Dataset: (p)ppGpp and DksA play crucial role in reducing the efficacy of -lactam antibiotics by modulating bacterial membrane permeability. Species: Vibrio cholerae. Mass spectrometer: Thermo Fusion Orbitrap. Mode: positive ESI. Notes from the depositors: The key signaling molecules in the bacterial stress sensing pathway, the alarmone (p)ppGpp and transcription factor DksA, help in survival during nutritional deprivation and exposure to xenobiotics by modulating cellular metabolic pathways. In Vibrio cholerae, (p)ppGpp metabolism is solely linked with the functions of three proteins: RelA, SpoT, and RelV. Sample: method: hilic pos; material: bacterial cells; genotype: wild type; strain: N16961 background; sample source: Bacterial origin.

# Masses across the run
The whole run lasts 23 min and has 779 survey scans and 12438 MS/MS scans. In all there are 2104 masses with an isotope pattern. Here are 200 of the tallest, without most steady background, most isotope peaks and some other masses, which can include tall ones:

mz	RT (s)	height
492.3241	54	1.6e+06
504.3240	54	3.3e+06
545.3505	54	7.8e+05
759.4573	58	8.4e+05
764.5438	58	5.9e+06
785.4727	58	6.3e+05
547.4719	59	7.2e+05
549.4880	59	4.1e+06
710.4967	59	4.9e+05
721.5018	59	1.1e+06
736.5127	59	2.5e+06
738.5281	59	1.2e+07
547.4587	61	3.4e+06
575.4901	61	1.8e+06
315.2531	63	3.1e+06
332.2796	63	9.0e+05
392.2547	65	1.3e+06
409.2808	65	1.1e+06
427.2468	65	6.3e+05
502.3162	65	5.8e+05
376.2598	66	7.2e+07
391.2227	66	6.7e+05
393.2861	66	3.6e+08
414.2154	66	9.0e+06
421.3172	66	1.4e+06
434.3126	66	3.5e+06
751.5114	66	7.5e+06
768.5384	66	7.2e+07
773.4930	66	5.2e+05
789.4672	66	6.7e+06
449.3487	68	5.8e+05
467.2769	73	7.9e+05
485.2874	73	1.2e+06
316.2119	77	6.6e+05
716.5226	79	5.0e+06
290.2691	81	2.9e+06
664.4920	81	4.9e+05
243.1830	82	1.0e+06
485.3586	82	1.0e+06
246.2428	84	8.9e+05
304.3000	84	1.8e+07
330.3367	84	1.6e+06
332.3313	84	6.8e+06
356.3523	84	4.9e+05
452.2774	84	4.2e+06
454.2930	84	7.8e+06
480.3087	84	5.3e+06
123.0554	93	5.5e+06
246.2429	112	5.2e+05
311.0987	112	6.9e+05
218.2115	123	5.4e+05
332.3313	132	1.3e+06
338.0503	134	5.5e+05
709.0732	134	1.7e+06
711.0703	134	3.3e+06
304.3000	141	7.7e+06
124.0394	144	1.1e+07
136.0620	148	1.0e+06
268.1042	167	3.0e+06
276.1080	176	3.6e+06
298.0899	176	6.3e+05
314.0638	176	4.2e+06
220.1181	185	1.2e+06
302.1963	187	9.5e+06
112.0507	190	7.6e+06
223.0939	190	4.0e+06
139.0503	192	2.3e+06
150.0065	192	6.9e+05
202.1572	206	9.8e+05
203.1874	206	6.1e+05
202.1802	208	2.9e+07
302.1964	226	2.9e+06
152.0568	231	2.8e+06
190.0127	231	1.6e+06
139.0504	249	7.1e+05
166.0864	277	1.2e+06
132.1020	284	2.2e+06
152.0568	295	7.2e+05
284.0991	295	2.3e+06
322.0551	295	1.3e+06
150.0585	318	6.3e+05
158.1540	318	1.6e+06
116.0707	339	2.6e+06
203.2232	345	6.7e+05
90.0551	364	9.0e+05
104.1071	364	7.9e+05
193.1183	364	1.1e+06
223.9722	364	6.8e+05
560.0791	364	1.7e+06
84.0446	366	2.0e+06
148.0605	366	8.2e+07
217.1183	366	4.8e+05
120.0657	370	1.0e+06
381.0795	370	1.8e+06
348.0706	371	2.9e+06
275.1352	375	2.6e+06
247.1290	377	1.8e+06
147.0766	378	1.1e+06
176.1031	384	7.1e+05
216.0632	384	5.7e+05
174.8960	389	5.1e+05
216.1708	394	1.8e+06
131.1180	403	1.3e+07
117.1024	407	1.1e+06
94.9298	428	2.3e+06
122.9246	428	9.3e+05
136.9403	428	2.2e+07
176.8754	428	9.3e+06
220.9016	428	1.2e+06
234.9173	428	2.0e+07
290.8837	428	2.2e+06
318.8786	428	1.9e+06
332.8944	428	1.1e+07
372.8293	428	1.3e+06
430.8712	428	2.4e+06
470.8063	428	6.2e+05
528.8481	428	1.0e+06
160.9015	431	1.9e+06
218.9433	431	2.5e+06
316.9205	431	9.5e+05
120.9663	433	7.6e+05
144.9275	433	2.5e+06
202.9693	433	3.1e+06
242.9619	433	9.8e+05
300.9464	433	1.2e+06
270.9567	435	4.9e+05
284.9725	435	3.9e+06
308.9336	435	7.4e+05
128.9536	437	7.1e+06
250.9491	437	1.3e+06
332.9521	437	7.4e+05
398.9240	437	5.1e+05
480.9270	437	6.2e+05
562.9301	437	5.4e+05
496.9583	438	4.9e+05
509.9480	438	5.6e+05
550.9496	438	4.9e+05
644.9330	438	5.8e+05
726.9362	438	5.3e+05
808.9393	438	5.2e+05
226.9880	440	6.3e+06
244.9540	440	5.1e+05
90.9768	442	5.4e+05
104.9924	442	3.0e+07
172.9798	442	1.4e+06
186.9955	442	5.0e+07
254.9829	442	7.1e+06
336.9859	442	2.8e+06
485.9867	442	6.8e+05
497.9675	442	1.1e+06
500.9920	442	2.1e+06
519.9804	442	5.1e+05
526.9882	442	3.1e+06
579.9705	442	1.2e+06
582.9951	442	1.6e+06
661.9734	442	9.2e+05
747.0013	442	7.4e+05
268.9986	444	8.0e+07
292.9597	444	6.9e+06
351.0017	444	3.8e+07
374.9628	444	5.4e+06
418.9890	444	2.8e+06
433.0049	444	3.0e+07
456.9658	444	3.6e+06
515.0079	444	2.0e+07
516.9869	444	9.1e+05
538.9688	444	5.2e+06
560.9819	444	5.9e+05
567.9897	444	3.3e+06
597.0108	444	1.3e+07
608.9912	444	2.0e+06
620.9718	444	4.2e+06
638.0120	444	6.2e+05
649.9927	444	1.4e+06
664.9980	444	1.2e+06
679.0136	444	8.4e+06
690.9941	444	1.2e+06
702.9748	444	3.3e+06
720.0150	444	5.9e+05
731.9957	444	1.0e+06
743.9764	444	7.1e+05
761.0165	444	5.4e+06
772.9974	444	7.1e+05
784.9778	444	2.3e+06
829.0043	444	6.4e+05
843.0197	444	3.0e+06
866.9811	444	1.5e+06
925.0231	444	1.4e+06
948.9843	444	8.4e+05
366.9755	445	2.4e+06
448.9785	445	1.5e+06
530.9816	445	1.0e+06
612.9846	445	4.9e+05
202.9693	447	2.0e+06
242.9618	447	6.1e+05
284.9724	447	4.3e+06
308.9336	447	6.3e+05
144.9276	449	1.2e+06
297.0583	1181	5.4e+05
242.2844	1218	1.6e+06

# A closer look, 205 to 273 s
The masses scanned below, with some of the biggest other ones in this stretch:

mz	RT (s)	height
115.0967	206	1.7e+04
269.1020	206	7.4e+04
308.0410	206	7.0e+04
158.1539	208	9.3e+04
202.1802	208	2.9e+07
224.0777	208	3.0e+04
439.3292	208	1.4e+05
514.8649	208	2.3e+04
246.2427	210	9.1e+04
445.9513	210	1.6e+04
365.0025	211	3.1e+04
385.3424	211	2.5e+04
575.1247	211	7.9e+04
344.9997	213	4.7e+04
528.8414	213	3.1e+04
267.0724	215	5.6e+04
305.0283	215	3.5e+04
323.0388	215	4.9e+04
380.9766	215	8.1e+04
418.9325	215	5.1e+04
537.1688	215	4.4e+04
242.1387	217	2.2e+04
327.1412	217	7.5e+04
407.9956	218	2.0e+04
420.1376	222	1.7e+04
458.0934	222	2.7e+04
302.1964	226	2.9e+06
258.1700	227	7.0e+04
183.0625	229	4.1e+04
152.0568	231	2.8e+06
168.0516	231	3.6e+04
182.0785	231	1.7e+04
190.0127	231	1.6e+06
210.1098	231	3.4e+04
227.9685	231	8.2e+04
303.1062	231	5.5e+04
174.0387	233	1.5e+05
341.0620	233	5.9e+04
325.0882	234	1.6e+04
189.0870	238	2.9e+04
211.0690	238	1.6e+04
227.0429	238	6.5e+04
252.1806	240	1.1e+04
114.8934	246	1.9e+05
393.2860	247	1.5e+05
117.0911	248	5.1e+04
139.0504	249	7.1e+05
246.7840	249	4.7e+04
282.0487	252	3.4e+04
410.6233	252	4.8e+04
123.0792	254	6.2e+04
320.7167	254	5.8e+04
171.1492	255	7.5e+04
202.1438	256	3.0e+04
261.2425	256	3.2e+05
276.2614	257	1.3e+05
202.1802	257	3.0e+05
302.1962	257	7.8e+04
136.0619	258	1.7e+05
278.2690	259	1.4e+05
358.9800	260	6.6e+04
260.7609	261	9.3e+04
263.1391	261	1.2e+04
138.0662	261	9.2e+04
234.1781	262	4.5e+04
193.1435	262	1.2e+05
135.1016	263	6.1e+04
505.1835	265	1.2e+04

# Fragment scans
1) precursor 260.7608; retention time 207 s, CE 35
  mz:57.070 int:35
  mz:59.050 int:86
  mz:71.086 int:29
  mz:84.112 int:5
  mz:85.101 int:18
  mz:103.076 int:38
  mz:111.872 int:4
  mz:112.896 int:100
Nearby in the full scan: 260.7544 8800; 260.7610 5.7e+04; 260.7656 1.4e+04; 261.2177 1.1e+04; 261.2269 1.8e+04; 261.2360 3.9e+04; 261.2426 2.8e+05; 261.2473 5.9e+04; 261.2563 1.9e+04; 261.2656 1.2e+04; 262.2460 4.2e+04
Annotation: Small ions: 59.050 C3H7O+, 57.070 C4H9+. The spectrum may be mixed.

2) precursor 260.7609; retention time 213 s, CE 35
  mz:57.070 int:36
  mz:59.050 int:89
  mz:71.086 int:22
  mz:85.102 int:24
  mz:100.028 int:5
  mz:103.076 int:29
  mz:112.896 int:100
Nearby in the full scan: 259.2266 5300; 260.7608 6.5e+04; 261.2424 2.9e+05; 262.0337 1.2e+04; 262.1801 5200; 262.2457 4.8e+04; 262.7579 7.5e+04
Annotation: Small ions: 59.050 C3H7O+, 57.070 C4H9+. The spectrum may be mixed.

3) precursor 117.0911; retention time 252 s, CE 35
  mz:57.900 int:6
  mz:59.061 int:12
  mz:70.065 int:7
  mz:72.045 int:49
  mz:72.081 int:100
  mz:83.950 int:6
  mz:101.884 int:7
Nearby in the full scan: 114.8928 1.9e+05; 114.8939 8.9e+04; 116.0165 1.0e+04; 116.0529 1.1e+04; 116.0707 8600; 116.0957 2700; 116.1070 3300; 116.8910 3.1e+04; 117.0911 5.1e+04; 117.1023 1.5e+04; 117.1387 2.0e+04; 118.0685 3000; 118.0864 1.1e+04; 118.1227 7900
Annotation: Ion formula probably C6H13O2+. Possibly formed in the source. Some main peaks are unassigned, so the spectrum may be mixed. The spectrum may be mixed.

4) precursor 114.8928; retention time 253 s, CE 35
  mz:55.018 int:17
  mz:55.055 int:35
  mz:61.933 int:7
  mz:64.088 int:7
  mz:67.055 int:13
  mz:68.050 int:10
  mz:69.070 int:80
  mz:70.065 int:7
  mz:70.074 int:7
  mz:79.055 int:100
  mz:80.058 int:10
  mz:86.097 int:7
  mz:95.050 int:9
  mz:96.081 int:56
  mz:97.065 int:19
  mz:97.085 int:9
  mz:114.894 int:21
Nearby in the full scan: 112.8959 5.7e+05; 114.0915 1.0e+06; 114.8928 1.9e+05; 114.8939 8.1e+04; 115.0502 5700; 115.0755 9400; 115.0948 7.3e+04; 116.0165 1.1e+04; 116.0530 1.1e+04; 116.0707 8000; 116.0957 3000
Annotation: No confident match or formula.

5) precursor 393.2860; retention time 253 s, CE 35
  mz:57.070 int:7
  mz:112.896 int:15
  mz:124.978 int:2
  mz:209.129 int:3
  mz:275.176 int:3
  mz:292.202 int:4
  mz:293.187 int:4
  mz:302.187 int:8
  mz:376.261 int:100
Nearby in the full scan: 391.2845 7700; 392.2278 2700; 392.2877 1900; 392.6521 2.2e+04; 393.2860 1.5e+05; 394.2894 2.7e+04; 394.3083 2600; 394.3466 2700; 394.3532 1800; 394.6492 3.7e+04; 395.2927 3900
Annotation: [M+NH4]+ of C21H33N3O3; a weak lead is CC(C)(C)C(=O)Nc1cc(NC(=O)C(C)(C)C)cc(NC(=O)C(C)(C)C)c1 or something close to it. Estimated probability 0.51.
Candidates for C21H33N3O3 [M+NH4]+, with the chance of each: CC(C)(C)C(=O)Nc1cc(NC(=O)C(C)(C)C)cc(NC(=O)C(C)(C)C)c1: 0.36; not listed: 0.64
Assigned peaks: 57.070 C4H9+; 293.187 C16H25N2O3+; 376.261 C21H34N3O3+ loss of NH3

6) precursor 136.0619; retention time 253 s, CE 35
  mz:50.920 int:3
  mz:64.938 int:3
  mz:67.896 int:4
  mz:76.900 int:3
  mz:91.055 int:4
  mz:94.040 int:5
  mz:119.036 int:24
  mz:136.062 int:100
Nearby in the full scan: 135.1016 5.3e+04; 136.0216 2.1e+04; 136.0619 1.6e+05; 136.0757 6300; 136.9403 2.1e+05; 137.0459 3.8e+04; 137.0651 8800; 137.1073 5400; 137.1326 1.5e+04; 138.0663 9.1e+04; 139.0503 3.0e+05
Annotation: The ion is C5H6N5+. A better scan would help confirm this. Estimated probability 0.98.
Assigned peaks: 94.040 C4H4N3+ loss of CH2N2; 119.036 C5H3N4+ loss of NH3; 136.062 C5H6N5+ precursor

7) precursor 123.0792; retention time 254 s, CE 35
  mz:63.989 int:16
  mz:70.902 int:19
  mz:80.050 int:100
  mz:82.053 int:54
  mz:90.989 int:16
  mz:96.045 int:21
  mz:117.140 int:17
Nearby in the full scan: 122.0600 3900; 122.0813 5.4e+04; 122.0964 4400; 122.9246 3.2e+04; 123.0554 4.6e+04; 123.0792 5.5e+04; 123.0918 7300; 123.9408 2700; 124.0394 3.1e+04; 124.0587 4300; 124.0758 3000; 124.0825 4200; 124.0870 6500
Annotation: Small ions: 80.050 C5H6N+. The spectrum may be mixed.

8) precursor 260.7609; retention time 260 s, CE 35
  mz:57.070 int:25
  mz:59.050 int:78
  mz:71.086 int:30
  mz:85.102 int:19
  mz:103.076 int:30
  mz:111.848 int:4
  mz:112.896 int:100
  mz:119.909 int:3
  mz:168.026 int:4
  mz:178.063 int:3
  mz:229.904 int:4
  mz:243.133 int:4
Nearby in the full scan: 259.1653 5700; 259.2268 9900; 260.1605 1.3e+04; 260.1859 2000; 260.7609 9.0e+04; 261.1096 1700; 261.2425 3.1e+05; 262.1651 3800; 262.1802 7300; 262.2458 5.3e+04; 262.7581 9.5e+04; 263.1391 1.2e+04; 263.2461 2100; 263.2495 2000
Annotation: Small ions: 59.050 C3H7O+, 57.070 C4H9+. The spectrum may be mixed.

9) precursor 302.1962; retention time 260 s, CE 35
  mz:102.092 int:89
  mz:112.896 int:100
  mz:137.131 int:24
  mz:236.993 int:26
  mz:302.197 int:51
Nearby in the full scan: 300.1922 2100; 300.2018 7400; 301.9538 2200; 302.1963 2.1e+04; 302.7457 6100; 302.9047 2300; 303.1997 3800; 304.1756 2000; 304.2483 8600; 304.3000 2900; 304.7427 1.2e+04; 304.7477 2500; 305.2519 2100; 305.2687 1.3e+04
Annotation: Ion formula probably C15H28NO5+. A better scan would help confirm this. Some main peaks are unassigned, so the spectrum may be mixed.

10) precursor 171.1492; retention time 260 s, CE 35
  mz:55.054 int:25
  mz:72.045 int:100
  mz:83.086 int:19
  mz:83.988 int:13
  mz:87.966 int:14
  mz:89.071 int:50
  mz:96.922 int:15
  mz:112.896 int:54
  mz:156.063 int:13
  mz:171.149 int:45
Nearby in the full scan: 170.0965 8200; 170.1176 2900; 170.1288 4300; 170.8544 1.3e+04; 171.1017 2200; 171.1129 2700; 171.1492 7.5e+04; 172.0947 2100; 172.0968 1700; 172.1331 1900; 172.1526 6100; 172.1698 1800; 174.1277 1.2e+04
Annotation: [M+H]+ of C9H18N2O; best candidate, uncertain: 3-Cyclohexyl-1,1-dimethylurea, CN(C)C(=O)NC1CCCCC1. Estimated probability 0.59.
Candidates for C9H18N2O [M+H]+, with the chance of each: 3-Cyclohexyl-1,1-dimethylurea, CN(C)C(=O)NC1CCCCC1: 0.59; N,N,4,4,6-pentamethyl-5,6-dihydro-1,3-oxazin-2-amine, CC1CC(C)(C)N=C(N(C)C)O1: 0.05; not listed: 0.36
Assigned peaks: 55.054 C4H7+; 72.045 C3H6NO+ loss of C6H13N; 83.086 C6H11+ loss of C3H8N2O; 89.071 C3H9N2O+ loss of C6H10; 171.149 C9H19N2O+ precursor

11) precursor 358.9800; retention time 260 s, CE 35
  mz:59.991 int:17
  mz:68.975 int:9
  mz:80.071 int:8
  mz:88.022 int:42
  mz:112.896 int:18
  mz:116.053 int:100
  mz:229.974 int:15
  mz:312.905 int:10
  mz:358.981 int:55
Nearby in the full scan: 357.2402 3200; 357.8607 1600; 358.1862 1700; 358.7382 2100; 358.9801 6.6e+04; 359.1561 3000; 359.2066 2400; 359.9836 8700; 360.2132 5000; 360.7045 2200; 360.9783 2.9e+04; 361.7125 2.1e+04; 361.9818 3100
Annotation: Reads as aluminium adduct ion (AlC15H8O7S+). Estimated probability 0.62.

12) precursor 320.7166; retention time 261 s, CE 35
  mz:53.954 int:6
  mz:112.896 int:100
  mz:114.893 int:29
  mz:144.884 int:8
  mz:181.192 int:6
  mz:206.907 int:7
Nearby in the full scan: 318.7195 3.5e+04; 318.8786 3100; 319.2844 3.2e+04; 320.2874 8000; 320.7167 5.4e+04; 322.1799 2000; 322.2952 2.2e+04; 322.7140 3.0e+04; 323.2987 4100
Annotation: Likely inorganic or metal-containing ion. Estimated probability 0.65.

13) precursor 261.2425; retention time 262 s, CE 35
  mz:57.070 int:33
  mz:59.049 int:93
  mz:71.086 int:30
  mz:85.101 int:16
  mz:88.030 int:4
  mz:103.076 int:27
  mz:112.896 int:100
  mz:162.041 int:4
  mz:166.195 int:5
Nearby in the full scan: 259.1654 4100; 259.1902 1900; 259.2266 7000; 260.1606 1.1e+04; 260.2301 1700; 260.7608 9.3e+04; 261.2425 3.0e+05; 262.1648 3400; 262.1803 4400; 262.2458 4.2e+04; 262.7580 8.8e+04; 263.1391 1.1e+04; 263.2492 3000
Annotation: C15H33O3+; most likely C15H32O3 as [M+H]+. No structure assigned. Estimated probability 0.96. Likely class: Organooxygen compounds.
Candidates for C15H32O3 [M+H]+, with the chance of each: 1-[2-(2-methoxyethoxy)ethoxy]decane, CCCCCCCCCCOCCOCCOC: 0.45; not listed: 0.55
Assigned peaks: 57.070 C4H9+; 59.049 C3H7O+; 71.086 C5H11+; 85.101 C6H13+; 103.076 C5H11O2+

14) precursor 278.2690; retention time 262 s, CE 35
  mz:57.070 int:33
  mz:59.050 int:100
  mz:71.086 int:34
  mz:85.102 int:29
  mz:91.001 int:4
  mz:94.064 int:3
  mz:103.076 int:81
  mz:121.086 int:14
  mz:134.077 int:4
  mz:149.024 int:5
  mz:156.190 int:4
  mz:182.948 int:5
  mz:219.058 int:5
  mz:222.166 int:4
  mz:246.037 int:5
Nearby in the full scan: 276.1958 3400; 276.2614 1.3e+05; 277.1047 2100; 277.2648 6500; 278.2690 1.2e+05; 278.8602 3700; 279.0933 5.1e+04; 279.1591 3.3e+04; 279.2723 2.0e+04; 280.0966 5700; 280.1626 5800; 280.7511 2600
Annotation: [M+NH4]+ of C15H32O3; a weak lead is 1-[2-(2-methoxyethoxy)ethoxy]decane, CCCCCCCCCCOCCOCCOC or something close to it. Estimated probability 0.52.
Assigned peaks: 57.070 C4H9+; 59.050 C3H7O+; 71.086 C5H11+; 85.102 C6H13+; 103.076 C5H11O2+; 121.086 C5H13O3+

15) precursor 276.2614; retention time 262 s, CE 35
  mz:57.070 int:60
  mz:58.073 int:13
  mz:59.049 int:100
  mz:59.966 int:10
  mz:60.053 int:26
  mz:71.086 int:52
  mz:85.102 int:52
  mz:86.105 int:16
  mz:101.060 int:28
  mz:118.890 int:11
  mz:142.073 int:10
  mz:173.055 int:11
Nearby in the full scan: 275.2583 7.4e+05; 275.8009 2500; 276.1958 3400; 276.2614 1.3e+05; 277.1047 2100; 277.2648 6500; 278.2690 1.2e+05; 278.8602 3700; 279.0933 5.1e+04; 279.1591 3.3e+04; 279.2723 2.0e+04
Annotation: C16H35O3+; most likely C16H34O3 as [M+H]+. No structure assigned. What was isolated is the M+1 isotope of that ion. Estimated probability 0.92.

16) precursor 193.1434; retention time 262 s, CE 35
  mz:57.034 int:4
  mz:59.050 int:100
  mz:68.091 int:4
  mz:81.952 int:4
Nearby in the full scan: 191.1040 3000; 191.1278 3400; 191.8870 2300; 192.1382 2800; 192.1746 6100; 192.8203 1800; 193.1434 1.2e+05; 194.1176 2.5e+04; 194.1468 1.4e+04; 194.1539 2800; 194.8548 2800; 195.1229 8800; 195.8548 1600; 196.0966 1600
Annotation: C9H21O4+; most likely C9H20O4 as [M+H]+. No structure assigned. Estimated probability 0.72.
Assigned peaks: 59.050 C3H7O+

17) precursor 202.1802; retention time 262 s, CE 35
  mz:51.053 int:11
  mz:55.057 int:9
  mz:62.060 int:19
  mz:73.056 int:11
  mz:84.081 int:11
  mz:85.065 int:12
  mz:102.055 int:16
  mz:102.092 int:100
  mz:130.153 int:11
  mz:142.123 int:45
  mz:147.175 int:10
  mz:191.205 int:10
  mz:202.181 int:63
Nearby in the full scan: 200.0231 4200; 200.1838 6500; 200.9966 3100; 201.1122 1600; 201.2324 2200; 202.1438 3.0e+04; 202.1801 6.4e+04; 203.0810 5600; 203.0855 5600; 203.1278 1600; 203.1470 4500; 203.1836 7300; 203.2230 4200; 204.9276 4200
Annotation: Likely 4-Hydroxy-1-(2-hydroxyethyl)-2,2,6,6-tetramethylpiperidine, CC1(C)CC(O)CC(C)(C)N1CCO (C11H23NO2, [M+H]+). Estimated probability 0.72.
Candidates for C11H23NO2 [M+H]+, with the chance of each: 4-Hydroxy-1-(2-hydroxyethyl)-2,2,6,6-tetramethylpiperidine, CC1(C)CC(O)CC(C)(C)N1CCO: 0.72; not listed: 0.28
Assigned peaks: 62.060 C2H8NO+; 84.081 C5H10N+ tetrahydropyridinium (piperidine type); 85.065 C5H9O+; 102.055 C4H8NO2+; 102.092 C5H12NO+; 142.123 C8H16NO+ loss of C3H8O; 202.181 C11H24NO2+ precursor

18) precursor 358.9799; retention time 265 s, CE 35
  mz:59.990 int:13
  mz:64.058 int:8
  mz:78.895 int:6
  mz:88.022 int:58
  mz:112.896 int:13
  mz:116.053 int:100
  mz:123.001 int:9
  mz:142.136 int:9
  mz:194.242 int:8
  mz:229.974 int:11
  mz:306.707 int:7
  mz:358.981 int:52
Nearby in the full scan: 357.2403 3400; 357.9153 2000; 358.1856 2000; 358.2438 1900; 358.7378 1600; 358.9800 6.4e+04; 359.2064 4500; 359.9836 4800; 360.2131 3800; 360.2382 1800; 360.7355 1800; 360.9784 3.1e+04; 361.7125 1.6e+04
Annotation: Reads as aluminium adduct ion (AlC15H8O7S+). Estimated probability 0.62.

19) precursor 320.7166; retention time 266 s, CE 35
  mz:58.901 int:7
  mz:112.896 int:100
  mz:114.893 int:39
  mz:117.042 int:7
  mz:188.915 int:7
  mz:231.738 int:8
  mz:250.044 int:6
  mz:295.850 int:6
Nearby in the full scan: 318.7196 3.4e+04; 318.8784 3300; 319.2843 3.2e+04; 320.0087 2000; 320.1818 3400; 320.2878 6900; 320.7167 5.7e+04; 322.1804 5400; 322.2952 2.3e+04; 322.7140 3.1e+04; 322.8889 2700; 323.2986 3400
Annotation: Likely inorganic or metal-containing ion. Estimated probability 0.65.

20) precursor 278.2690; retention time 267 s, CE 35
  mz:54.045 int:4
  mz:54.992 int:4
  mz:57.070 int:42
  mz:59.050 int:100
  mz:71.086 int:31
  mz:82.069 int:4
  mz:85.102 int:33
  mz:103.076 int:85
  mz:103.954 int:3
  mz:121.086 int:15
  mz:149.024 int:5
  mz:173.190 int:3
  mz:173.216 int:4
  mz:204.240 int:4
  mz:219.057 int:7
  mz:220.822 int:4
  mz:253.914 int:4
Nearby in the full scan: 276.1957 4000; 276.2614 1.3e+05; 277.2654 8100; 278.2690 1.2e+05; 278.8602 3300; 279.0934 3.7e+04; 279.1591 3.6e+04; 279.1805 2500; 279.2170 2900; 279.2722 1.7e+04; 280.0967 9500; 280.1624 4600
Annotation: [M+NH4]+ of C15H32O3; a weak lead is 1-[2-(2-methoxyethoxy)ethoxy]decane, CCCCCCCCCCOCCOCCOC or something close to it. Estimated probability 0.52.
Assigned peaks: 57.070 C4H9+; 59.050 C3H7O+; 71.086 C5H11+; 85.102 C6H13+; 103.076 C5H11O2+; 121.086 C5H13O3+

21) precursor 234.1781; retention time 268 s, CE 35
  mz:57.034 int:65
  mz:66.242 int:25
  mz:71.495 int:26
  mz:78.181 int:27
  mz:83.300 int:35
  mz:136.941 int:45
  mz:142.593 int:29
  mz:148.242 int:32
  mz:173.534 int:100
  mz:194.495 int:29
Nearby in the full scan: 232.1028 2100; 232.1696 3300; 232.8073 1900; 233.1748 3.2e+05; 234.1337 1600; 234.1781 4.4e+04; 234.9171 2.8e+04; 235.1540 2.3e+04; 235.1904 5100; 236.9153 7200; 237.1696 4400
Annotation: The ion is C12H25O4+. What was isolated is the M+1 isotope of that ion.

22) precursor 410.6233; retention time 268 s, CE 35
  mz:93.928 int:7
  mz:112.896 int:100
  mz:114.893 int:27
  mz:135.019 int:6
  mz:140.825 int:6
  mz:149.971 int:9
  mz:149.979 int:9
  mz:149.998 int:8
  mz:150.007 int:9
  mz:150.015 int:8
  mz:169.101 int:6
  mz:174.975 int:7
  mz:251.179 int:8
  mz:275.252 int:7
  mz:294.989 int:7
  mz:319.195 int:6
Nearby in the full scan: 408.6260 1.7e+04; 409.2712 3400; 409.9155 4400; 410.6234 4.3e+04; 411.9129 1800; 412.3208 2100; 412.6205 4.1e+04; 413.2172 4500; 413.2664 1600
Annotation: Likely inorganic or metal-containing ion. Estimated probability 0.80.

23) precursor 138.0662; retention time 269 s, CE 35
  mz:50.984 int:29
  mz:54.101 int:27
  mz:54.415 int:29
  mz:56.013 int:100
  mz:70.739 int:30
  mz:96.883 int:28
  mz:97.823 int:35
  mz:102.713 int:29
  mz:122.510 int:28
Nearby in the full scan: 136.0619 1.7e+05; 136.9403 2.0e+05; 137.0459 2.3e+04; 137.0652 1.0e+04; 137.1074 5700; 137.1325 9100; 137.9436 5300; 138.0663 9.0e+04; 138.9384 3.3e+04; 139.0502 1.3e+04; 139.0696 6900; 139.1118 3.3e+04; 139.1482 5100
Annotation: The ion is C6H8N3O+. Some main peaks are unassigned, so the spectrum may be mixed.

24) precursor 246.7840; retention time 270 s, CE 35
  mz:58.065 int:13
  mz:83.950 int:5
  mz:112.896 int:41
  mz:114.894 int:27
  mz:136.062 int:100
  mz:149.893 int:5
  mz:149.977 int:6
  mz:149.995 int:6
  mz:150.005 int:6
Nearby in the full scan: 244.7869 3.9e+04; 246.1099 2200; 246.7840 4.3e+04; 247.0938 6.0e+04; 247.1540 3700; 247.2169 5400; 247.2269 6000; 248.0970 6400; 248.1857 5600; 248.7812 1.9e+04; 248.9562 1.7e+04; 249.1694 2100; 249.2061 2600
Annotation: No annotation. The spectrum may be mixed.

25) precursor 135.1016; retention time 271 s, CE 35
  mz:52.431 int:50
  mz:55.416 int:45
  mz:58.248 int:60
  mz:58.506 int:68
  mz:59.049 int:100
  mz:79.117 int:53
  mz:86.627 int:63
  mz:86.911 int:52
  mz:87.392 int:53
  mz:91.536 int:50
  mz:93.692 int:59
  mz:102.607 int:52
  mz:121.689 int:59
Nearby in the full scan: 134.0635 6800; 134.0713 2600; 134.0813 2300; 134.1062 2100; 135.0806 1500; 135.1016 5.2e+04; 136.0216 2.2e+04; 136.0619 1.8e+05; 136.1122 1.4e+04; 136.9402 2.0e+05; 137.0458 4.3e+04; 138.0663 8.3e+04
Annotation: The ion is C6H15O3+. A better scan would help confirm this. Some main peaks are unassigned, so the spectrum may be mixed.

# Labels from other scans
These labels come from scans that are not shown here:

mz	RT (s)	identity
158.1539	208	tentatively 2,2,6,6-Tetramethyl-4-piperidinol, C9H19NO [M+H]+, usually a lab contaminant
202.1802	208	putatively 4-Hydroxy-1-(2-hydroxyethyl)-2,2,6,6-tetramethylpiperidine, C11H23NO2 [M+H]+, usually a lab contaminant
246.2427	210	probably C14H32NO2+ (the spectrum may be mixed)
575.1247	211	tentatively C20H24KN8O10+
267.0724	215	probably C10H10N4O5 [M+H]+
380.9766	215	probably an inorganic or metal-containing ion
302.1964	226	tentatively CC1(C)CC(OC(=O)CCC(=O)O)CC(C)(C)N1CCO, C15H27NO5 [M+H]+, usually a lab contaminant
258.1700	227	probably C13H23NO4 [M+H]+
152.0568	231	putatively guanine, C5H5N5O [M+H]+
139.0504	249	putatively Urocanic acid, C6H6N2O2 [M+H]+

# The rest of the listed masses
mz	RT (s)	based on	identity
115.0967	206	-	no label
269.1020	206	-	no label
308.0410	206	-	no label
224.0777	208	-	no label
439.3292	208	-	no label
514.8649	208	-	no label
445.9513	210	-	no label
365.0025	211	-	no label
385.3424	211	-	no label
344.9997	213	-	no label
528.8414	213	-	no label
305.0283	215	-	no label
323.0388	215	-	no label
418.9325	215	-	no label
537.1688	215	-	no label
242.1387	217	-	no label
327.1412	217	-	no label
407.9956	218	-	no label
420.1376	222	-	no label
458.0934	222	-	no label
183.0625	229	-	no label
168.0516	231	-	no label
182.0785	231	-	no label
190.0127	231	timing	probably [M+K]+ of the molecule that gives 152.0568 (putatively guanine)
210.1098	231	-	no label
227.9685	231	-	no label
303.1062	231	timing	probably [2M+H]+ of the molecule that gives 152.0568 (putatively guanine)
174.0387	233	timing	probably [M+Na]+ of the molecule that gives 152.0568 (putatively guanine)
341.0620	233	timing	probably [2M+K]+ of the molecule that gives 152.0568 (putatively guanine)
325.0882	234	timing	probably [2M+Na]+ of the molecule that gives 152.0568 (putatively guanine)
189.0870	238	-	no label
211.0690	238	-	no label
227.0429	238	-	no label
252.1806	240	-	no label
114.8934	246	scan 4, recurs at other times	no label (perhaps background, or a peak's tail)
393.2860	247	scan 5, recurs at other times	tentatively CC(C)(C)C(=O)Nc1cc(NC(=O)C(C)(C)C)cc(NC(=O)C(C)(C)C)c1 or an isomer, C21H33N3O3 [M+NH4]+, usually a lab contaminant (perhaps background, or a peak's tail)
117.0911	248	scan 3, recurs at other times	tentatively C6H13O2+ (the spectrum may be mixed) (perhaps background, or a peak's tail)
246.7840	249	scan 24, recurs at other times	no label (perhaps background, or a peak's tail)
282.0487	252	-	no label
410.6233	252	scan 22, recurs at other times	probably an inorganic or metal-containing ion (perhaps background, or a peak's tail)
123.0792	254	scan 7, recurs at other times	no label (perhaps background, or a peak's tail)
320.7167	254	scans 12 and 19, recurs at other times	probably an inorganic or metal-containing ion (perhaps background, or a peak's tail)
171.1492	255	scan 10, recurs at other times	tentatively 3-Cyclohexyl-1,1-dimethylurea, C9H18N2O [M+H]+ (perhaps background, or a peak's tail)
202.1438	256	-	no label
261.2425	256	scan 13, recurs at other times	probably C15H32O3 [M+H]+ (perhaps background, or a peak's tail)
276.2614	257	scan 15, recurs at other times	perhaps an isotope peak of C16H35O3+ (perhaps background, or a peak's tail)
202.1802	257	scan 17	likely 4-Hydroxy-1-(2-hydroxyethyl)-2,2,6,6-tetramethylpiperidine, C11H23NO2 [M+H]+, usually a lab contaminant
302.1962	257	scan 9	tentatively C15H28NO5+ (the spectrum may be mixed)
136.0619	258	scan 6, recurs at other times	probably C5H6N5+ (perhaps background, or a peak's tail)
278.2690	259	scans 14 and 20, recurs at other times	tentatively 1-[2-(2-methoxyethoxy)ethoxy]decane or an isomer, C15H32O3 [M+NH4]+, usually a lab contaminant (perhaps background, or a peak's tail)
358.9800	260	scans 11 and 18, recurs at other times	probably an aluminium adduct ion (perhaps background, or a peak's tail)
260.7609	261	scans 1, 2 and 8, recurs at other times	no label (perhaps background, or a peak's tail)
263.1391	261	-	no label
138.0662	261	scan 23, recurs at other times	probably C6H8N3O+ (the spectrum may be mixed) (perhaps background, or a peak's tail)
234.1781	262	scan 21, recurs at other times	perhaps an isotope peak of C12H25O4+ (perhaps background, or a peak's tail)
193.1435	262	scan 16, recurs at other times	probably C9H20O4 [M+H]+ (perhaps background, or a peak's tail)
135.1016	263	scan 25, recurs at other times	probably C6H15O3+ (the spectrum may be mixed) (perhaps background, or a peak's tail)
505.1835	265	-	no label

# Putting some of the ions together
- At 231 s, 6 masses probably come from one molecule, putatively guanine (C5H5N5O): 152.0568 [M+H]+, 174.0387 [M+Na]+, 190.0127 [M+K]+, 303.1062 [2M+H]+, 325.0882 [2M+Na]+ and 341.0620 [2M+K]+.